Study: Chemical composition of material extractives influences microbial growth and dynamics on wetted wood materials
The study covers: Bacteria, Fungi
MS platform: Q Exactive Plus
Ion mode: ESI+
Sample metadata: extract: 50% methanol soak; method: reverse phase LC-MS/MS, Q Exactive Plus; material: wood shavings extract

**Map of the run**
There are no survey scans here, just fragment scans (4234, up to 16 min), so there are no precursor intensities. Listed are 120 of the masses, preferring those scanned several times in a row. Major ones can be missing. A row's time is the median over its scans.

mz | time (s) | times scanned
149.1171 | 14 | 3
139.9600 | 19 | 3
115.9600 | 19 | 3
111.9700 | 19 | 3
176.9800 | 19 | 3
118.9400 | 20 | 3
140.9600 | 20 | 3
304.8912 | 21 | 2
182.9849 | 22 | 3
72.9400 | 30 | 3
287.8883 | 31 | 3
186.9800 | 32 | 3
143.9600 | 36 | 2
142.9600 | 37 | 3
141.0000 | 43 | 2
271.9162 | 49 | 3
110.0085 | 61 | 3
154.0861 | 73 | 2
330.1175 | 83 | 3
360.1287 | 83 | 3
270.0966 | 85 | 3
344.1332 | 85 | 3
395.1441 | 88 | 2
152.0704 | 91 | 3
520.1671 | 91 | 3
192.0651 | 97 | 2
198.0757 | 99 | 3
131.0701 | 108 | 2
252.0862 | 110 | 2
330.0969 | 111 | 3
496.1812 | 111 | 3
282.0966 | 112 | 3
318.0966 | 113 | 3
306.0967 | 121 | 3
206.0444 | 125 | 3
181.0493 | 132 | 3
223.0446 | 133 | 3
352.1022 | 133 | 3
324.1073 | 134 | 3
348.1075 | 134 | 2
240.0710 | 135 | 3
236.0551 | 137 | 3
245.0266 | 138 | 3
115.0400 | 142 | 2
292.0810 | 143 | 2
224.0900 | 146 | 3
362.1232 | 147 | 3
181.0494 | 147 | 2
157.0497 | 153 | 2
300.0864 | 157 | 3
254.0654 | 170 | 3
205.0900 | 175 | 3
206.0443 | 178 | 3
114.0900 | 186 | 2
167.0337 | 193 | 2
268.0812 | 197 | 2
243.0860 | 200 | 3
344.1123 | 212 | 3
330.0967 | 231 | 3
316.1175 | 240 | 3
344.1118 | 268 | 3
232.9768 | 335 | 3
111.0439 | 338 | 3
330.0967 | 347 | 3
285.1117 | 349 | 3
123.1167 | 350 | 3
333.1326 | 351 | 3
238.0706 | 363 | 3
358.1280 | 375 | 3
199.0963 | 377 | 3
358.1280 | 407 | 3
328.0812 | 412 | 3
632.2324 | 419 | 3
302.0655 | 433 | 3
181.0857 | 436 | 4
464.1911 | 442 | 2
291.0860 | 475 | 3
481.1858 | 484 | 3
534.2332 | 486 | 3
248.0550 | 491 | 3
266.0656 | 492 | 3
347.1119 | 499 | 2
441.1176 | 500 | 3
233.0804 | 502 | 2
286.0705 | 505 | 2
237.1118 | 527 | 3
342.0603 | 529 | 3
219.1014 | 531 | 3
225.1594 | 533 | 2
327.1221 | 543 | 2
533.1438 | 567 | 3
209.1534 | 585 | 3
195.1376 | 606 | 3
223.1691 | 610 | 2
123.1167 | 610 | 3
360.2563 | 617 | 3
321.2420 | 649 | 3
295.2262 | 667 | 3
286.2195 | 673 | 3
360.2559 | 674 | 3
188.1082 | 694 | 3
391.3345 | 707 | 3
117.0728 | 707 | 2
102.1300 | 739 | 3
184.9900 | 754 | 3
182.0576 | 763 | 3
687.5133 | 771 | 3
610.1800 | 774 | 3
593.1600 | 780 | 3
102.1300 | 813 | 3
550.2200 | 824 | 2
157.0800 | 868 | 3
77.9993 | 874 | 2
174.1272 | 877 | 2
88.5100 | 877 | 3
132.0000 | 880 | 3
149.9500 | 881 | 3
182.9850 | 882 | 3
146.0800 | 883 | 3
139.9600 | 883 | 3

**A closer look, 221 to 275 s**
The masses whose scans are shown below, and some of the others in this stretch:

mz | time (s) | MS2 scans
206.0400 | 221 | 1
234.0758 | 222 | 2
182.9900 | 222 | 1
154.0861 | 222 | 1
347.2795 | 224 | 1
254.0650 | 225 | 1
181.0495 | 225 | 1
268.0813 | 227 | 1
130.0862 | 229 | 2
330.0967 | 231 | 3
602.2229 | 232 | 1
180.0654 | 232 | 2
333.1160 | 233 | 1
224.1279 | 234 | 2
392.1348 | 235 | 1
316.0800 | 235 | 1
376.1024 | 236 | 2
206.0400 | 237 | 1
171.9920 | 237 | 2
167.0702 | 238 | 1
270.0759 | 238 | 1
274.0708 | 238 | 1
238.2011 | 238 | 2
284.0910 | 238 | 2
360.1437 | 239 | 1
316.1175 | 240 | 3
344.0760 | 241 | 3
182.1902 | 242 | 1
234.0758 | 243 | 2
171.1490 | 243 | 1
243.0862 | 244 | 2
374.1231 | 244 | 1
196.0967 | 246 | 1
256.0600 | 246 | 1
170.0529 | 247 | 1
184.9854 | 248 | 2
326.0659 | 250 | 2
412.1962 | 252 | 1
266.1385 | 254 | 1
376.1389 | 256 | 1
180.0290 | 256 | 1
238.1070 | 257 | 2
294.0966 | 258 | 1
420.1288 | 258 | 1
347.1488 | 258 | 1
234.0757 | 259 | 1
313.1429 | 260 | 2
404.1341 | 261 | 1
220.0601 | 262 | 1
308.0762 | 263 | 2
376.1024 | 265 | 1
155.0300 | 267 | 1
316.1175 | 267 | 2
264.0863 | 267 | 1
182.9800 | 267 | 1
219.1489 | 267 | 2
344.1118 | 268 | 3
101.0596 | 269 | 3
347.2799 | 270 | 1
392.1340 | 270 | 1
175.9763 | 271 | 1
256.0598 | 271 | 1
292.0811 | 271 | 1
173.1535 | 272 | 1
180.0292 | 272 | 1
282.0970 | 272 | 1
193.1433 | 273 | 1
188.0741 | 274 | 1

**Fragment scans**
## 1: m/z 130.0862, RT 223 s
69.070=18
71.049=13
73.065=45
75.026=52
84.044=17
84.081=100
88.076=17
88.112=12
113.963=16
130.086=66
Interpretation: Ion C6H12NO2+, likely [M+H]+ of C6H11NO2; structure open. Estimated probability 0.97.

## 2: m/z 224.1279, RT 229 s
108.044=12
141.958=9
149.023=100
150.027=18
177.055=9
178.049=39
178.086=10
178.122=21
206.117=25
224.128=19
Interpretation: Tentative composition C12H18NO3+. Some main peaks are unassigned, so the spectrum may be mixed.

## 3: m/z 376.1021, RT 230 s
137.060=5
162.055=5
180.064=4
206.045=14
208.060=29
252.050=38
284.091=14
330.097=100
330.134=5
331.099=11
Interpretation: The ion is C18H18NO8+. Estimated probability 1.00. Class: Carboxylic acids and derivatives.

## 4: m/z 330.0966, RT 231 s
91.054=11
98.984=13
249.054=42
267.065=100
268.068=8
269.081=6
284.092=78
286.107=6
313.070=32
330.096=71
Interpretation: The ion is C17H16NO6+. Estimated probability 1.00.

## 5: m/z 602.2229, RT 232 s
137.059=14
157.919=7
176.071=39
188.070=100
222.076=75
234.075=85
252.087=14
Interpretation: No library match. Candidate ion formulas, none certain: C30H36NO12+, score 0.48.

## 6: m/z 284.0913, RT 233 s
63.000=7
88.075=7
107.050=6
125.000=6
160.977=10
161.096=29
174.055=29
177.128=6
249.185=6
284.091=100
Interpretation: Tentatively Papaveroline, Oc1ccc(Cc2nccc3cc(O)c(O)cc23)cc1O or a related isomer (C16H13NO4, [M+H]+).

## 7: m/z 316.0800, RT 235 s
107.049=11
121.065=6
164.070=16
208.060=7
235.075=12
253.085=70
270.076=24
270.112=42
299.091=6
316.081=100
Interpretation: Tentative composition C16H14NO6+.

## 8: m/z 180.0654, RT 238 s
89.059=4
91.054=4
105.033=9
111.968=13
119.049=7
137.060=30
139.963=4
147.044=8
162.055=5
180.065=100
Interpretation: Fragments: 137.060 C8H9O2+, 119.049 C8H7O+, 105.033 C7H5O+. Ion C9H10NO3+, likely [M+H]+ of C9H9NO3; structure open. Estimated probability 0.95.

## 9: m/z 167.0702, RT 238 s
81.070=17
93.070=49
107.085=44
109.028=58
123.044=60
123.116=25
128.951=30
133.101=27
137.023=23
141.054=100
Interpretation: Fragments: 141.054 C7H9O3+, 123.044 C7H7O2+. The ion is C9H11O3+. Estimated probability 1.00.

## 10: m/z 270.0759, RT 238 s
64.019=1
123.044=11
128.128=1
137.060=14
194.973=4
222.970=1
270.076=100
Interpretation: Tentative composition C15H12NO4+.

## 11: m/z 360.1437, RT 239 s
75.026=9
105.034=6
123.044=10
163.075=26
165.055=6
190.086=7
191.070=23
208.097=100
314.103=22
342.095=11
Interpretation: The ion is C19H22NO6+. Estimated probability 0.99.

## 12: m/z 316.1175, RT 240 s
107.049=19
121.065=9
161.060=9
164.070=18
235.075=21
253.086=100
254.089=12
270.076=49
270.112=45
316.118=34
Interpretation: Fragment formulas: 270.112 C16H16NO3+, 270.076 C15H12NO4+, 253.086 C16H13O3+, 235.075 C16H11O2+, 164.070 C9H10NO2+, 107.049 C7H7O+. The ion is C17H18NO5+. Estimated probability 1.00. Class: Isoquinolines and derivatives.

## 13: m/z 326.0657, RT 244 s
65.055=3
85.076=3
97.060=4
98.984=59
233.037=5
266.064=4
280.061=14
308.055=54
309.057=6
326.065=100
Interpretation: Tentative composition C17H12NO6+. Estimated probability 0.57.

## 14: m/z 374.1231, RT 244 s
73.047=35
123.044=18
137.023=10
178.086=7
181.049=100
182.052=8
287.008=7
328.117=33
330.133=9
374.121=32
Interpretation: Fragments: 330.133 C18H20NO5+, 328.117 C18H18NO5+, 181.049 C9H9O4+, 178.086 C10H12NO2+, 137.023 C7H5O3+, 123.044 C7H7O2+. Ion C19H20NO7+, likely [M+H]+ of C19H19NO7; structure open. Estimated probability 0.84.

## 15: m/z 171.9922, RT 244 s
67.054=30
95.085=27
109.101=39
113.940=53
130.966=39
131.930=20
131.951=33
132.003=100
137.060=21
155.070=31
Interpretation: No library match. No formula scored well.

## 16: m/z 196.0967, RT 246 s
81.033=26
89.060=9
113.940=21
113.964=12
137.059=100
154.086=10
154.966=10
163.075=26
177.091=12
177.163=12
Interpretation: [M+H]+ of C10H13NO3; best candidate, uncertain: N-Acetyldopamine, CC(=O)NCCc1ccc(O)c(O)c1. Estimated probability 0.61. Class: Phenols.
Structure candidates for C10H13NO3 [M+H]+, most likely first:
61% N-Acetyldopamine, CC(=O)NCCc1ccc(O)c(O)c1
39% not listed

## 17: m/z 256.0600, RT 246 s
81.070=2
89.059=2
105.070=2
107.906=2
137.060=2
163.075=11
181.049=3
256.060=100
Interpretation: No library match. No formula scored well. Fragments with one fitting formula: 89.059 C4H9O2+.

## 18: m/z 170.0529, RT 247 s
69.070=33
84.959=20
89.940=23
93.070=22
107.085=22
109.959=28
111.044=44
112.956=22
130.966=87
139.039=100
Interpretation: The ion is C8H9O4+. The selected precursor is its M+1 isotope peak.

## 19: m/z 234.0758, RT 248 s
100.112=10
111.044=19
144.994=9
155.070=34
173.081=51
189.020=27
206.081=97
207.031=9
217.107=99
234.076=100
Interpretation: Fragment formulas: 206.081 C11H12NO3+, 111.044 C6H7O2+. Ion C12H12NO4+, likely [M+H]+ of C12H11NO4; structure open.

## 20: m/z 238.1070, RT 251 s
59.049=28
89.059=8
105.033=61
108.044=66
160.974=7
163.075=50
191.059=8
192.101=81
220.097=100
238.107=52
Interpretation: Ion C12H16NO4+, likely [M+H]+ of C12H15NO4; structure open. Estimated probability 0.80.
Structure candidates for C12H15NO4 [M+H]+, most likely first:
20% CC1OC(=O)C(n2c(C=O)ccc2CO)C1C
7% 3-Hydroxycarbofuran, CNC(=O)Oc1cccc2c1OC(C)(C)C2O
5% CC1OC(=O)Cn2c(C=O)ccc2C(O)C1C
68% not listed

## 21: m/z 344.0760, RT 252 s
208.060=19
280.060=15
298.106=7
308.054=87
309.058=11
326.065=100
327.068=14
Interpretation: Assigned product ions: 326.065 C17H12NO6+, 308.054 C17H10NO5+, 208.060 C10H10NO4+. Ion C17H14NO7+, likely [M+H]+ of C17H13NO7; structure open. Estimated probability 0.90.

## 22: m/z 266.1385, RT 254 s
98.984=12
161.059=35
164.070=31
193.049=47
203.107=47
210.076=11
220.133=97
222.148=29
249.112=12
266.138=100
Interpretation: The ion is C14H20NO4+. Estimated probability 1.00. Class: Carboxylic acids and derivatives.

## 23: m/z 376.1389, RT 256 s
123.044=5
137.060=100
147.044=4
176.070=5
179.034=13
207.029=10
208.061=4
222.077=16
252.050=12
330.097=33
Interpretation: The ion is C19H22NO7+. Estimated probability 0.91.

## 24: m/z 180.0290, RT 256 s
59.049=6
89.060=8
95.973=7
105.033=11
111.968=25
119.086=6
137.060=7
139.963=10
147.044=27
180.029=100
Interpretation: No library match. No formula scored well.

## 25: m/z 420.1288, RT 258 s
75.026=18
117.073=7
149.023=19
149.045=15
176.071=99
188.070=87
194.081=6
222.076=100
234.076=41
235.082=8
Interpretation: Tentative composition C20H22NO9+. Estimated probability 0.51.

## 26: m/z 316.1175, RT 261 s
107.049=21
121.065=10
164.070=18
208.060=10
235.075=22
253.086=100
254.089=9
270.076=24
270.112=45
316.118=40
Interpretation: Tentatively O=C(O)C1Cc2cc(O)c(O)cc2C(Cc2ccc(O)cc2)N1 or a related isomer (C17H17NO5, [M+H]+). Estimated probability 0.51. Class: Isoquinolines and derivatives.
Structure candidates for C17H17NO5 [M+H]+, most likely first:
24% O=C(O)C1Cc2cc(O)c(O)cc2C(Cc2ccc(O)cc2)N1
4% O=C(O)C1(Cc2ccc(O)cc2)NCCc2cc(O)c(O)cc21 (in silico)
72% not listed

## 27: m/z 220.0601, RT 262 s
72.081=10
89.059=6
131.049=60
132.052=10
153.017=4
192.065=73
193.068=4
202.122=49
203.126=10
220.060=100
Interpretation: Peaks explained: 192.065 C10H10NO3+, 131.049 C9H7O+. Ion C11H10NO4+, likely [M+H]+ of C11H9NO4; structure open. Estimated probability 0.73.
Structure candidates for C11H9NO4 [M+H]+, most likely first:
12% 4-hydroxy-8-methoxyquinoline-2-carboxylic acid, COc1cccc2c(O)cc(C(=O)O)nc12
88% not listed

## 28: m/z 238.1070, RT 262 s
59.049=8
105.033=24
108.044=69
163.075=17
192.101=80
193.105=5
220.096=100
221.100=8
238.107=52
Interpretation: Ion C12H16NO4+, likely [M+H]+ of C12H15NO4; structure open. Estimated probability 0.97.
Structure candidates for C12H15NO4 [M+H]+, most likely first:
31% CC1OC(=O)C(n2c(C=O)ccc2CO)C1C
21% CC1OC(=O)Cn2c(C=O)ccc2C(O)C1C
3% 4-(4-hydroxyanilino)-2,2-dimethyl-4-oxobutanoic acid, CC(C)(CC(=O)Nc1ccc(O)cc1)C(=O)O
45% not listed

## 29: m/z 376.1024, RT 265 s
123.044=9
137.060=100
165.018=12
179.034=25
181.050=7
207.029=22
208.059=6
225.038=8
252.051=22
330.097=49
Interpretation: Fragment formulas: 330.097 C17H16NO6+, 252.051 C11H10NO6+, 179.034 C9H7O4+, 137.060 C8H9O2+. Tentative composition C18H18NO8+. Estimated probability 0.84.

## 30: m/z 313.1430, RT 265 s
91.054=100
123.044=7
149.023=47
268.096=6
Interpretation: [M+H]+ of C19H20O4: Benzyl butyl phthalate, CCCCOC(=O)c1ccccc1C(=O)OCc1ccccc1, or an isomer much like it. Estimated probability 0.93. Class: Benzene and substituted derivatives.

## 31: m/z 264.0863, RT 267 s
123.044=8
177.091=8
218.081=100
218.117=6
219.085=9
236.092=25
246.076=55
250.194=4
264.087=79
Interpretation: Ion C13H14NO5+, likely [M+H]+ of C13H13NO5; structure open. Estimated probability 0.88.

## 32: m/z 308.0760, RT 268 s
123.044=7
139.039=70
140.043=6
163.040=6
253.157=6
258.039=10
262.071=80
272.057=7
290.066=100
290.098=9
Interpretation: Ion C14H14NO7+, likely [M+H]+ of C14H13NO7; structure open. Estimated probability 0.98.
Structure candidates for C14H13NO7 [M+H]+, most likely first:
15% Narciclasine, O=C1NC2C(=CC(O)C(O)C2O)c2cc3c(c(O)c21)OCO3
5% O=c1[nH]c2c(c3cc4c(c(O)c13)OCO4)C(O)C(O)C(O)C2
80% not listed

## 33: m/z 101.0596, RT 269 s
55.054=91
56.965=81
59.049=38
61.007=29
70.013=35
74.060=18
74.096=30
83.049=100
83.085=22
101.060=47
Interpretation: Assigned ions: 83.049 C5H7O+, 59.049 C3H7O+, 55.054 C4H7+. Ion C5H9O2+, likely [M+H]+ of C5H8O2; structure open. Estimated probability 0.97.
Structure candidates for C5H8O2 [M+H]+, most likely first:
25% Acetylacetone, CC(=O)CC(C)=O
11% 4-Oxopentanal, CC(=O)CCC=O
7% Glutaraldehyde, O=CCCCC=O
6% 5-valerolactone, O=C1CCCCO1
51% not listed

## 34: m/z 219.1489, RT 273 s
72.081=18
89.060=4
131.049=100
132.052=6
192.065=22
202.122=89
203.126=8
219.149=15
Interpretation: [M+H]+ of C13H18N2O; best candidate, uncertain: Cinnamoyl putrescin, NCCCCNC(=O)C=Cc1ccccc1. Estimated probability 0.66. Class: Cinnamic acids and derivatives.
Structure candidates for C13H18N2O [M+H]+, most likely first:
66% Cinnamoyl putrescin, NCCCCNC(=O)C=Cc1ccccc1
34% not listed

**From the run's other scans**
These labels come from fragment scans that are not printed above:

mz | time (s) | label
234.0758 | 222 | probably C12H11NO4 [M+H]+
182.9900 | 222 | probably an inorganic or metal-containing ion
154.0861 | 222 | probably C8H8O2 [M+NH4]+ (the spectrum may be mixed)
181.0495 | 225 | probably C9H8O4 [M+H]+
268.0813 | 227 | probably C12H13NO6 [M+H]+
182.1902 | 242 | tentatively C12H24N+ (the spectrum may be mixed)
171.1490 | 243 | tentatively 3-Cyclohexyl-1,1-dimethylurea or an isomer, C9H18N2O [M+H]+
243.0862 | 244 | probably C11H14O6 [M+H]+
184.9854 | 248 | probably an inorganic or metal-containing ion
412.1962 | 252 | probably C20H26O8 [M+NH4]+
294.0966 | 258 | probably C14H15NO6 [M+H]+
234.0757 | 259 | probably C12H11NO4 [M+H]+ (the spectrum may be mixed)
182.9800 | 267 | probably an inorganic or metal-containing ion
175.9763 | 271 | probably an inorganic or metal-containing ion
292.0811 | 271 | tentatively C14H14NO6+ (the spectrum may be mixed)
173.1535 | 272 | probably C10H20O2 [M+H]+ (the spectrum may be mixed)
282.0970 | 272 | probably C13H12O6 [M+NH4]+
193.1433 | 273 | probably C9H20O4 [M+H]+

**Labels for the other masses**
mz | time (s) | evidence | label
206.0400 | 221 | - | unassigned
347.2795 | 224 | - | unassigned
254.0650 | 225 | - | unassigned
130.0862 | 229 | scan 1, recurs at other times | probably C6H11NO2 [M+H]+ (perhaps background, or a peak's tail)
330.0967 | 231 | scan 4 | C17H16NO6+
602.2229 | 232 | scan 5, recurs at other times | unassigned (perhaps background, or a peak's tail)
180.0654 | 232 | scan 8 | probably C9H9NO3 [M+H]+
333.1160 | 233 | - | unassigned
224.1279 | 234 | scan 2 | tentatively C12H18NO3+ (the spectrum may be mixed)
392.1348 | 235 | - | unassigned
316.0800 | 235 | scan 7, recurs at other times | tentatively C16H14NO6+ (perhaps background, or a peak's tail)
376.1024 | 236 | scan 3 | C18H18NO8+
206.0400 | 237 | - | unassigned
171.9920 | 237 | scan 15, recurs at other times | unassigned (perhaps background, or a peak's tail)
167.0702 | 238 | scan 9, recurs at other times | C9H11O3+ (perhaps background, or a peak's tail)
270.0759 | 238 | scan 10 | tentatively C15H12NO4+
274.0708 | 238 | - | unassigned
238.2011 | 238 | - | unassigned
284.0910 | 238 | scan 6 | tentatively Papaveroline or an isomer, C16H13NO4 [M+H]+
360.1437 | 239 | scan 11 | C19H22NO6+
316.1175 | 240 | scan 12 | C17H18NO5+
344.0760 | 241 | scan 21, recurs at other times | probably C17H13NO7 [M+H]+ (perhaps background, or a peak's tail)
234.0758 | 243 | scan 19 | probably C12H11NO4 [M+H]+
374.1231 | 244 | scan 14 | probably C19H19NO7 [M+H]+
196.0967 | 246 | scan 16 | tentatively N-Acetyldopamine, C10H13NO3 [M+H]+
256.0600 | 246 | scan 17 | unassigned
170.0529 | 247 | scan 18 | perhaps an isotope peak of C8H9O4+
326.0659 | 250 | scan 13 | tentatively C17H12NO6+
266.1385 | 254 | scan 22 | C14H20NO4+
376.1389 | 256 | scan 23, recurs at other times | C19H22NO7+ (perhaps background, or a peak's tail)
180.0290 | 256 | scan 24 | unassigned
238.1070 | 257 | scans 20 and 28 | probably C12H15NO4 [M+H]+
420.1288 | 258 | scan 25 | tentatively C20H22NO9+
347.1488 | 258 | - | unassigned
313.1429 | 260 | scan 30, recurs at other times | Benzyl butyl phthalate or an isomer, C19H20O4 [M+H]+, usually a lab contaminant (perhaps background, or a peak's tail)
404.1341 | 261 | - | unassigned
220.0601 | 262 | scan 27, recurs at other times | probably C11H9NO4 [M+H]+ (perhaps background, or a peak's tail)
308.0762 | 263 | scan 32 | probably C14H13NO7 [M+H]+
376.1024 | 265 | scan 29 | tentatively C18H18NO8+
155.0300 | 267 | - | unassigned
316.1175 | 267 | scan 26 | tentatively O=C(O)C1Cc2cc(O)c(O)cc2C(Cc2ccc(O)cc2)N1 or an isomer, C17H17NO5 [M+H]+
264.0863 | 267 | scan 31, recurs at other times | probably C13H13NO5 [M+H]+ (perhaps background, or a peak's tail)
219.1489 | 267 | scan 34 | tentatively Cinnamoyl putrescin, C13H18N2O [M+H]+
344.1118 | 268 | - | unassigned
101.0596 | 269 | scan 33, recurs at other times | probably C5H8O2 [M+H]+ (perhaps background, or a peak's tail)
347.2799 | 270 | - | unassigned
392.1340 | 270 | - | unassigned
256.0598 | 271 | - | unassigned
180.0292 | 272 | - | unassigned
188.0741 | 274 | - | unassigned